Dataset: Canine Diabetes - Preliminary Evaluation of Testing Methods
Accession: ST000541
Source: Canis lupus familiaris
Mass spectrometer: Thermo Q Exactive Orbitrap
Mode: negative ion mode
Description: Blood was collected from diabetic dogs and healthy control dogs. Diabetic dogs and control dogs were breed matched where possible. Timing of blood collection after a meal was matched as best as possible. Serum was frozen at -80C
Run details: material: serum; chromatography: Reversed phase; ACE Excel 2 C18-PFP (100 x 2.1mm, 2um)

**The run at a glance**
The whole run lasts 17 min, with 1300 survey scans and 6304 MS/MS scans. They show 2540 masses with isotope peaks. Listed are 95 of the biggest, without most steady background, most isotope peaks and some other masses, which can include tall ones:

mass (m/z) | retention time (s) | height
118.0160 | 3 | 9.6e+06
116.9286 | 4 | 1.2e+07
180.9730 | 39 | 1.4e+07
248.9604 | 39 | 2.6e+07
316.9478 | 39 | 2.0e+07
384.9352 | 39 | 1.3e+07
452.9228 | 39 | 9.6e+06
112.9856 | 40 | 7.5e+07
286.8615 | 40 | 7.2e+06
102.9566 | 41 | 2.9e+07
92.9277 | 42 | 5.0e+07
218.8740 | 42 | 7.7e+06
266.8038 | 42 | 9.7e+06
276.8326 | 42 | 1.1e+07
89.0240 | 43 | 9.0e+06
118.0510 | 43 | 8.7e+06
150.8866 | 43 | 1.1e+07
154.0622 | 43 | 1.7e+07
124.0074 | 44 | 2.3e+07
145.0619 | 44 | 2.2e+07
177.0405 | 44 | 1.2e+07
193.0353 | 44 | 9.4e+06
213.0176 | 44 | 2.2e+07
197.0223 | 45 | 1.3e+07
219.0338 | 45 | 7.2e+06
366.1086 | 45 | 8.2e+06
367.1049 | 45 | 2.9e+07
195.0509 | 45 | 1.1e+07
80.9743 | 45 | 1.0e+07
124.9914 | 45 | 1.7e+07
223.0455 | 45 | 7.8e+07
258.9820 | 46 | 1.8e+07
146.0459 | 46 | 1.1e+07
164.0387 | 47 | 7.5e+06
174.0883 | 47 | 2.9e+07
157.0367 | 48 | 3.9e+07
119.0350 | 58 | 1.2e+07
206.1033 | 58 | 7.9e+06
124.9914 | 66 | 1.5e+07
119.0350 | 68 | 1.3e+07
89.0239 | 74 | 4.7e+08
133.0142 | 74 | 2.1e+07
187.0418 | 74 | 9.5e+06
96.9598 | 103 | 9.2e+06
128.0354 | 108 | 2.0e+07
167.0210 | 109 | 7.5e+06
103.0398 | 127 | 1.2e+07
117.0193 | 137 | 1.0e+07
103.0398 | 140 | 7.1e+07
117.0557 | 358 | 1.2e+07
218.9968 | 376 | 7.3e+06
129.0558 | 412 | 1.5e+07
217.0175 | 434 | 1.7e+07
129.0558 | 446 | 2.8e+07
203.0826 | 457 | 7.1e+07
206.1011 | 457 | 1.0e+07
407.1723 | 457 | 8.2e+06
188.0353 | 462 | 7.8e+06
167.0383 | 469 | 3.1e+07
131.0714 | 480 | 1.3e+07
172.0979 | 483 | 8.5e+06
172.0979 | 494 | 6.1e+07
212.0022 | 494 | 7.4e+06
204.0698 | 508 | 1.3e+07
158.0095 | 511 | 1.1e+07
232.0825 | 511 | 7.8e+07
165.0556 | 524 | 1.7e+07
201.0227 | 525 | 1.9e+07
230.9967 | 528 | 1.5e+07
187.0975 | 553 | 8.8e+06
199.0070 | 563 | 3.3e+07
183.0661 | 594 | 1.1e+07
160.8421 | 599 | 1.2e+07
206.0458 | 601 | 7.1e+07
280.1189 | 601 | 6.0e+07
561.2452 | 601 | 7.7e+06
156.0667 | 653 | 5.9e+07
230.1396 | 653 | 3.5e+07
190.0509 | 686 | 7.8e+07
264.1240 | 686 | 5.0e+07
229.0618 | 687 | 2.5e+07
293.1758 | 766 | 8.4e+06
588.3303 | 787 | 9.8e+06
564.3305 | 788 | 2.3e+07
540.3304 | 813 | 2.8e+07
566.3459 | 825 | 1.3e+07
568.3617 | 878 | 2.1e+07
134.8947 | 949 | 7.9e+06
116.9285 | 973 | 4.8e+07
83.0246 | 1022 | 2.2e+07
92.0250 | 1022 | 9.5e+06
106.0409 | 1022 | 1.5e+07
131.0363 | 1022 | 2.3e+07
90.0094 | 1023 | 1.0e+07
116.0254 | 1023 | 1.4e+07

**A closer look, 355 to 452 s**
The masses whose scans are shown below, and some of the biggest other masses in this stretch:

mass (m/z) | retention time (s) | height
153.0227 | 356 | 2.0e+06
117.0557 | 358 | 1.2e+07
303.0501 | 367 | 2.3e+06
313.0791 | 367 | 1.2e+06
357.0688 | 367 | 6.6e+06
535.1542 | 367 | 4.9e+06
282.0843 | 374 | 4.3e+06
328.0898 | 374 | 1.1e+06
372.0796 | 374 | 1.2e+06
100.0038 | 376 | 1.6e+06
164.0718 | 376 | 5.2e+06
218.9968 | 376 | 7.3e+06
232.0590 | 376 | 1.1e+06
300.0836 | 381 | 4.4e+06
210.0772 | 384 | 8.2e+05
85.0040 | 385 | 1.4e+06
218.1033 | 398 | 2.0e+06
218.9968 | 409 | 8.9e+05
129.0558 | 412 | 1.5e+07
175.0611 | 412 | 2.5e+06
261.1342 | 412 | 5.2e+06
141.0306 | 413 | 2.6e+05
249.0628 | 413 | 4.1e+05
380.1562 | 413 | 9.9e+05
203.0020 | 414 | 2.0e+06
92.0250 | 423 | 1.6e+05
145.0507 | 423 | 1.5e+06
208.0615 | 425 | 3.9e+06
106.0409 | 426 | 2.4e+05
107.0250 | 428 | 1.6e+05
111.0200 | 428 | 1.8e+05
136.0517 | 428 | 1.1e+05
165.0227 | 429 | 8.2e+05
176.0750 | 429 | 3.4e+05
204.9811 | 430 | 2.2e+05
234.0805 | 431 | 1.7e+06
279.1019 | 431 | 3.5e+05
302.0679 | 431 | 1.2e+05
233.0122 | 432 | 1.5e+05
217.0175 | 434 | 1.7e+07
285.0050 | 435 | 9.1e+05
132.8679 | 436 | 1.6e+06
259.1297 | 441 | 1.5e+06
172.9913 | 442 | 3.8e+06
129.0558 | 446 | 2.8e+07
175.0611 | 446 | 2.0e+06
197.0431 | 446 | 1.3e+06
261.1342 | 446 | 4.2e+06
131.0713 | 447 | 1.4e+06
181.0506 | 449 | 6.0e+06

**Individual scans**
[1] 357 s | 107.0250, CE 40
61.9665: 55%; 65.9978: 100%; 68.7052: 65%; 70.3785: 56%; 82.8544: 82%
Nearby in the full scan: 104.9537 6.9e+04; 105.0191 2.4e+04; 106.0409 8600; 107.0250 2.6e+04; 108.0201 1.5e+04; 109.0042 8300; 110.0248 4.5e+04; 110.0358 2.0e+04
Composition C5H3N2O-; not identified further. A better scan would help confirm this. Much of the strong signal is not assigned to this ion.

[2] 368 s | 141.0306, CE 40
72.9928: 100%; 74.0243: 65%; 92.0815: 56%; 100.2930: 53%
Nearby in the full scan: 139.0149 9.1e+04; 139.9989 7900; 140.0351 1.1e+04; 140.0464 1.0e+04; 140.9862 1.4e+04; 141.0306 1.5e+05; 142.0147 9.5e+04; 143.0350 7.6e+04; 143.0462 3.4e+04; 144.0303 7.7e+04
Composition C5H5N2O3-; not identified further. Estimated probability 0.94.
Annotated peaks: 72.9928 = C2HO3- (loss of C3H4N2); 74.0243 = C2H4NO2- (loss of C3HNO)

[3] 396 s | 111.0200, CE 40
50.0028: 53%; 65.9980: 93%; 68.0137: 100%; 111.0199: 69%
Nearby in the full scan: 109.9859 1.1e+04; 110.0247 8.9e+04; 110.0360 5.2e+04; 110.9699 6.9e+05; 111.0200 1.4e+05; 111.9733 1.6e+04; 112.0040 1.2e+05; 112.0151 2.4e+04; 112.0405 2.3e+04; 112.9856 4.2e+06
Composition C4H3N2O2-; not identified further. Estimated probability 1.00.
Annotated peaks: 50.0028 = C3N- (loss of CH3NO2); 65.9980 = C3NO- (loss of CH3NO); 68.0137 = C3H2NO- (loss of HNCO); 111.0199 = precursor

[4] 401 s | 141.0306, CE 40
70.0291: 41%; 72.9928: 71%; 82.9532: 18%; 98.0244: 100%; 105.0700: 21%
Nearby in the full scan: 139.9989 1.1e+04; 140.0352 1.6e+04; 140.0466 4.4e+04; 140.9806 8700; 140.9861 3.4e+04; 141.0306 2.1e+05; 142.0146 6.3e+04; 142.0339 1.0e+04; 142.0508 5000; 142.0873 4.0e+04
Composition C5H5N2O3-; not identified further. Estimated probability 1.00.
Annotated peaks: 70.0291 = C3H4NO- (loss of C2HNO2); 72.9928 = C2HO3- (loss of C3H4N2); 98.0244 = C4H4NO2- (loss of HNCO)

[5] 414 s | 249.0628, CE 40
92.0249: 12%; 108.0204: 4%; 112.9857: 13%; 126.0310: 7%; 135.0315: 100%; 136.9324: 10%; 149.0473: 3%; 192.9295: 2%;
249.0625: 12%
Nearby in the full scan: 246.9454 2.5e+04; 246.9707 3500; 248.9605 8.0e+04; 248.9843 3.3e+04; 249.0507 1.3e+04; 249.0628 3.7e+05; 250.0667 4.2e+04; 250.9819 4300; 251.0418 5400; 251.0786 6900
C10H9N4O4-; most likely C10H10N4O4 as [M-H]-. No structure assigned. Estimated probability 0.96.
Annotated peaks: 92.0249 = C4H2N3- (loss of C6H7NO4); 126.0310 = C4H4N3O2- (loss of C6H5NO2); 135.0315 = C5H3N4O- (loss of C5H6O3); 249.0625 = precursor

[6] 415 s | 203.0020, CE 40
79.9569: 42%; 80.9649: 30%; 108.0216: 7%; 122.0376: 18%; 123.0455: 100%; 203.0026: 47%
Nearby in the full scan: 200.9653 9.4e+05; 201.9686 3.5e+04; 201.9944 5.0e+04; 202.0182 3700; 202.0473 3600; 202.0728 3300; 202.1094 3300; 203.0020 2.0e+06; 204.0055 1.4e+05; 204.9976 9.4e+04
C7H7O5S-; most likely C7H8O5S as [M-H]-. No structure assigned. Estimated probability 0.98. Class: Organic sulfuric acids and derivatives.
Annotated peaks: 80.9649 = HO3S- (loss of C7H6O2); 122.0376 = C7H6O2-•; 123.0455 = C7H7O2- (loss of SO3); 203.0026 = precursor

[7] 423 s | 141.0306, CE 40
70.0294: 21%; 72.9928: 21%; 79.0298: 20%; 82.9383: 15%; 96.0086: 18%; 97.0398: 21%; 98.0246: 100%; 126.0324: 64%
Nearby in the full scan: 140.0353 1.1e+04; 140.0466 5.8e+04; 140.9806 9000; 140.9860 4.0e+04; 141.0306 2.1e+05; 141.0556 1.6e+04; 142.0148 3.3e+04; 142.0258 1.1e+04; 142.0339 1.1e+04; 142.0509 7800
Composition C5H5N2O3-; not identified further. Estimated probability 1.00.
Annotated peaks: 70.0294 = C3H4NO- (loss of C2HNO2); 72.9928 = C2HO3- (loss of C3H4N2); 79.0298 = C4H3N2- (loss of CH2O3); 96.0086 = C4H2NO2- (loss of CH3NO); 97.0398 = C4H5N2O- (loss of CO2); 98.0246 = C4H4NO2- (loss of HNCO)

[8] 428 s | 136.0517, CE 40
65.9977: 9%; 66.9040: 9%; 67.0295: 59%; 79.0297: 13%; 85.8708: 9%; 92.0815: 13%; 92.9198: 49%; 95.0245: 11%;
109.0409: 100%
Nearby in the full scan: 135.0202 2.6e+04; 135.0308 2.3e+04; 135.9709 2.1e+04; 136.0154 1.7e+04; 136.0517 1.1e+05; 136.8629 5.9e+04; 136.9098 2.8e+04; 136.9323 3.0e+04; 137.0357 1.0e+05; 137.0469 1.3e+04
Composition C6H6N3O-; not identified further. Estimated probability 0.96.
Annotated peaks: 65.9977 = C3NO- (loss of C3H6N2); 67.0295 = C3H3N2- (loss of C3H3NO); 79.0297 = C4H3N2- (loss of C2H3NO); 95.0245 = C4H3N2O- (loss of C2H3N); 109.0409 = C5H5N2O- (loss of HCN)

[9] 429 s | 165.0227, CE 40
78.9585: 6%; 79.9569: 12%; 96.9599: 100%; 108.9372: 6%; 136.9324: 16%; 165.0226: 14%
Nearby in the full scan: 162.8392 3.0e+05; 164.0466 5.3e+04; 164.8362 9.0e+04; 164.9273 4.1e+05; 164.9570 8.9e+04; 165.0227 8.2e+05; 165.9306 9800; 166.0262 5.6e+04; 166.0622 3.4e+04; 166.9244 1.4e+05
C5H9O4S-; most likely C5H10O4S as [M-H]-. No structure assigned. Estimated probability 0.98. Class: Organic sulfuric acids and derivatives.
Chance of each structure for C5H10O4S [M-H]-: 3-methylbut-3-enyl hydrogen sulfate, C=C(C)CCOS(=O)(=O)O (in silico), p=8%; pent-3-enyl hydrogen sulfate, CC=CCCOS(=O)(=O)O (in silico), p=5%; not listed, p=87%
Annotated peaks: 96.9599 = HO4S- (loss of C5H8); 165.0226 = precursor

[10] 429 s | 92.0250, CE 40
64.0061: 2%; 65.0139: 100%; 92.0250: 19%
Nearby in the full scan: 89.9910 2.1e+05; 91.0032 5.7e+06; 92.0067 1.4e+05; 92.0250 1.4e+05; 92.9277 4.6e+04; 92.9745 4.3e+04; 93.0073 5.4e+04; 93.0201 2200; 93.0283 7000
C4H2N3-; most likely C4H3N3 as [M-H]-. No structure assigned. Estimated probability 0.99. Class: Organonitrogen compounds.
Chance of each structure for C4H3N3 [M-H]-: 2-(aminomethylidene)propanedinitrile, N#CC(C#N)=CN, p=29%; 2-aminobut-2-enedinitrile, N#CC=C(N)C#N, p=5%; 1H-pyrazole-4-carbonitrile, N#Cc1cn[nH]c1, p=4%; not listed, p=62%
Annotated peaks: 65.0139 = C3HN2- (loss of HCN); 92.0250 = precursor

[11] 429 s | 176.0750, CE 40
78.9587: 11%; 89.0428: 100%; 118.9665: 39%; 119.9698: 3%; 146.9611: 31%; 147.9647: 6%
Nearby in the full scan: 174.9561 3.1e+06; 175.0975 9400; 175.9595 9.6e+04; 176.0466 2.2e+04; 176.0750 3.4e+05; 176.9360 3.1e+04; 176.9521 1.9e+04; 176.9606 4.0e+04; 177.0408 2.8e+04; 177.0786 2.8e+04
Best ion formula, uncertain: C7H14NO2S-. Estimated probability 0.68.
Annotated peaks: 89.0428 = C4H9S- (loss of C3H5NO2)

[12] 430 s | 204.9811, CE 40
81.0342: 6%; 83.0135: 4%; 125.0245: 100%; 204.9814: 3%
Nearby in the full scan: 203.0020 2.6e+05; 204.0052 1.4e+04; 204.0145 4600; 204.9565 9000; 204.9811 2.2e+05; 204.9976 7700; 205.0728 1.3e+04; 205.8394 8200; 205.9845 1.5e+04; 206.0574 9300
C6H5O6S-; most likely C6H6O6S as [M-H]-. No structure assigned. Estimated probability 0.87.
Annotated peaks: 81.0342 = C5H5O- (loss of CO5S); 125.0245 = C6H5O3- (loss of SO3); 204.9814 = precursor

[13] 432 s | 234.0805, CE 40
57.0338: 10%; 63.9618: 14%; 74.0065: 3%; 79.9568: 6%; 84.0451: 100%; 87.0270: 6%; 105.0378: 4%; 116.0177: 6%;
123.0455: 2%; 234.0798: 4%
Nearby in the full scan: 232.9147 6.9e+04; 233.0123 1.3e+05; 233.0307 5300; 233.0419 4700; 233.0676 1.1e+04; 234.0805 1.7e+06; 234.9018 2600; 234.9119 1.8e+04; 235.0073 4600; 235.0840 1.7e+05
Composition C9H16NO4S-; not identified further. Estimated probability 1.00.
Annotated peaks: 57.0338 = C3H5O- (loss of C6H11NO3S); 84.0451 = C4H6NO- (loss of C5H10O3S); 87.0270 = C4H7S- (loss of C5H9NO4); 116.0177 = C4H6NOS- (loss of C5H10O3); 234.0798 = precursor

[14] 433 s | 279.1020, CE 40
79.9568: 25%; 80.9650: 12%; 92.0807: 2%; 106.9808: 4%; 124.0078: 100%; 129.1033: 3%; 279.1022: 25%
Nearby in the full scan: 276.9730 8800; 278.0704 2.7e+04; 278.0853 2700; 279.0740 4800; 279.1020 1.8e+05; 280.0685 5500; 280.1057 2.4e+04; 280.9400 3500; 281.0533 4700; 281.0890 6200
C10H19N2O5S-; most likely C10H20N2O5S as [M-H]-. No structure assigned. Estimated probability 0.92.
Annotated peaks: 80.9650 = HO3S- (loss of C10H18N2O2); 124.0078 = C2H6NO3S- (loss of C8H13NO2); 279.1022 = precursor

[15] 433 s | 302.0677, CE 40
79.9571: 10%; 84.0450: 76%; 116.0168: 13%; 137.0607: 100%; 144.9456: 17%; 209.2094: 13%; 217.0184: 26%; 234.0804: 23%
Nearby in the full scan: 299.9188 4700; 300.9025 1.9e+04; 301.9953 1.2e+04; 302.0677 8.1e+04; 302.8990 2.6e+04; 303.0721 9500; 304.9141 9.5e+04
Composition C10H17NNaO6S-; not identified further. Estimated probability 0.91. Class: Carboxylic acids and derivatives. This ion alone may not settle the call.
Annotated peaks: 84.0450 = C4H6NO-; 116.0168 = C4H6NOS- (loss of C6H11NaO5); 137.0607 = C8H9O2-; 217.0184 = C8H9O5S-; 234.0804 = C9H16NO4S- (loss of CHNaO2)

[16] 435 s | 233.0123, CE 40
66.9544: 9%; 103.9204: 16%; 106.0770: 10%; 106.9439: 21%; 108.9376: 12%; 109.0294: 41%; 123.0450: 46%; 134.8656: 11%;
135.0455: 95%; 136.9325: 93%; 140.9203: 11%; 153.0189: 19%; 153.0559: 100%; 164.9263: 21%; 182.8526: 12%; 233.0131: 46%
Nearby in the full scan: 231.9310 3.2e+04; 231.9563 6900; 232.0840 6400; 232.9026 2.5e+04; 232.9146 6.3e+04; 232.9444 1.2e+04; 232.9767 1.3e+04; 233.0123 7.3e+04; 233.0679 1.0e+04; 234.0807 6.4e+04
C8H9O6S-; most likely C8H10O6S as [M-H]-. No structure assigned. Estimated probability 0.97. Class: Organic sulfuric acids and derivatives.
Annotated peaks: 109.0294 = C6H5O2- (loss of C2H4O4S); 123.0450 = C7H7O2- (loss of CH2O4S); 135.0455 = C8H7O2- (loss of H2O4S); 153.0189 = C7H5O4- (loss of CH4O2S); 153.0559 = C8H9O3- (loss of SO3); 233.0131 = precursor

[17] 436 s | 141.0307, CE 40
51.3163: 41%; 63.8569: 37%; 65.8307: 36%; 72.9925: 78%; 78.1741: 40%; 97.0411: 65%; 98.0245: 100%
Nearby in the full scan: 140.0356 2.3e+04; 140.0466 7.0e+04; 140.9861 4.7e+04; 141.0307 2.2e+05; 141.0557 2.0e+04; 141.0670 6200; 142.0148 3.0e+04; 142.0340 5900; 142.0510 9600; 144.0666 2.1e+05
Composition C5H5N2O3-; not identified further. Estimated probability 0.99.
Annotated peaks: 72.9925 = C2HO3- (loss of C3H4N2); 97.0411 = C4H5N2O- (loss of CO2); 98.0245 = C4H4NO2- (loss of HNCO)

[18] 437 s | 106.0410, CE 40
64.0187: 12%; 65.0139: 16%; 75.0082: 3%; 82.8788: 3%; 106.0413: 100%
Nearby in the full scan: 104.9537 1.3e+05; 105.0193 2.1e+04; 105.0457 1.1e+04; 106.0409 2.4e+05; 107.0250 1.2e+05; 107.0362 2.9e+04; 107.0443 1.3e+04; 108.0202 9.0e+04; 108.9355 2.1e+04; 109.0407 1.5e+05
C5H4N3-; most likely C5H5N3 as [M-H]-. No structure assigned. Estimated probability 0.93.
Annotated peaks: 64.0187 = C4H2N- (loss of CH2N2); 65.0139 = C3HN2- (loss of C2H3N); 106.0413 = precursor

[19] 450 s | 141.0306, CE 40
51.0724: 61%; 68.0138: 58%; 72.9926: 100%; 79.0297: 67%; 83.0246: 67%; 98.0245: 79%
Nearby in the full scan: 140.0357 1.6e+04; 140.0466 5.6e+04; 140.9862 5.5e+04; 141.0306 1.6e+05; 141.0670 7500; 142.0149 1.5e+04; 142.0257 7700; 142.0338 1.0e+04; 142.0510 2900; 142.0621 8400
Composition C5H5N2O3-; not identified further. Estimated probability 0.99.
Annotated peaks: 68.0138 = C3H2NO- (loss of C2H3NO2); 72.9926 = C2HO3- (loss of C3H4N2); 79.0297 = C4H3N2- (loss of CH2O3); 83.0246 = C3H3N2O- (loss of C2H2O2); 98.0245 = C4H4NO2- (loss of HNCO)

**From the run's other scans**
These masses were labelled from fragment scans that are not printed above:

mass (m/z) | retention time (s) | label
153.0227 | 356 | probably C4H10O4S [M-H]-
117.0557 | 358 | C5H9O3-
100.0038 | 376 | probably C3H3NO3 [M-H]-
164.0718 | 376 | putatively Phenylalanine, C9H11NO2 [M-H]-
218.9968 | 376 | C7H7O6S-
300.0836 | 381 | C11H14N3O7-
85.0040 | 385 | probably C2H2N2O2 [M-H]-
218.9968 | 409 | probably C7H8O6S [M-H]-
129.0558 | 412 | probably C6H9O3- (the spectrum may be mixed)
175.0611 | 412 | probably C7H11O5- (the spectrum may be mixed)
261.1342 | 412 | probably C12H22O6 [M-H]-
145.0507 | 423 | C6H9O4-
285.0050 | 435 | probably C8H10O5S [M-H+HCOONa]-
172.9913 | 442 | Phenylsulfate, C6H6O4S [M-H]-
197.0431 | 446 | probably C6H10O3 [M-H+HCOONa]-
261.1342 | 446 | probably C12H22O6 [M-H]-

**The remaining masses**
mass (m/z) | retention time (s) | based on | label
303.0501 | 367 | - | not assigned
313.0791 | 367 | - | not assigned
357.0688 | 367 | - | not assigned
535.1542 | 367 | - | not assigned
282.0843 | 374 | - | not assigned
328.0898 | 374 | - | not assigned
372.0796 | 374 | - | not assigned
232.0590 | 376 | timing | probably [M-H+HCOONa]- of the molecule that gives 164.0718 (putatively Phenylalanine)
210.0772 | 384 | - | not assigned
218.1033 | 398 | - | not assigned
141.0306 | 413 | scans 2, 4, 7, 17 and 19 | C5H5N2O3-
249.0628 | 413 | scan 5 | probably C10H10N4O4 [M-H]-
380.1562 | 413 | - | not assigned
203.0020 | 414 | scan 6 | probably C7H8O5S [M-H]-
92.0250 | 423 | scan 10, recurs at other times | probably C4H3N3 [M-H]- (perhaps background, or a peak's tail)
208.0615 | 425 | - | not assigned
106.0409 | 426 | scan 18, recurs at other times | probably C5H5N3 [M-H]- (perhaps background, or a peak's tail)
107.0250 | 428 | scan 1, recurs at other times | probably C5H3N2O- (the spectrum may be mixed) (perhaps background, or a peak's tail)
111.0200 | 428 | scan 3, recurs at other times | C4H3N2O2- (perhaps background, or a peak's tail)
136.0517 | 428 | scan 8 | C6H6N3O-
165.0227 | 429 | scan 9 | probably C5H10O4S [M-H]-
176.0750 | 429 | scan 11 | tentatively C7H14NO2S-
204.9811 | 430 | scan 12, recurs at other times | probably C6H6O6S [M-H]- (perhaps background, or a peak's tail)
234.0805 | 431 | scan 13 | C9H16NO4S-
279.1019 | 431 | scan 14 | probably C10H20N2O5S [M-H]-
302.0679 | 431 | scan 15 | probably C10H17NNaO6S-
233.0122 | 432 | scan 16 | probably C8H10O6S [M-H]-
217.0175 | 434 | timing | probably [M-H]- of the molecule that gives 285.0050 (C8H10O5S)
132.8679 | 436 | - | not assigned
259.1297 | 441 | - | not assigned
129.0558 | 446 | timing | probably [M-H]- of the molecule that gives 197.0431 (C6H10O3)
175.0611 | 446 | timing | probably [M+HCOO]- of the molecule that gives 197.0431 (C6H10O3)
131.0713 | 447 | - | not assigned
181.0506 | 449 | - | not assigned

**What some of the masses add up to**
- At 376 s, 2 masses probably come from one molecule, putatively Phenylalanine (C9H11NO2): 164.0718 [M-H]- and 232.0590 [M-H+HCOONa]-.
- At 435 s, 2 masses probably come from one molecule, C8H10O5S: 285.0050 [M-H+HCOONa]- and 217.0175 [M-H]-.
- At 446 s, 3 masses probably come from one molecule, C6H10O3: 197.0431 [M-H+HCOONa]-, 129.0558 [M-H]- and 175.0611 [M+HCOO]-.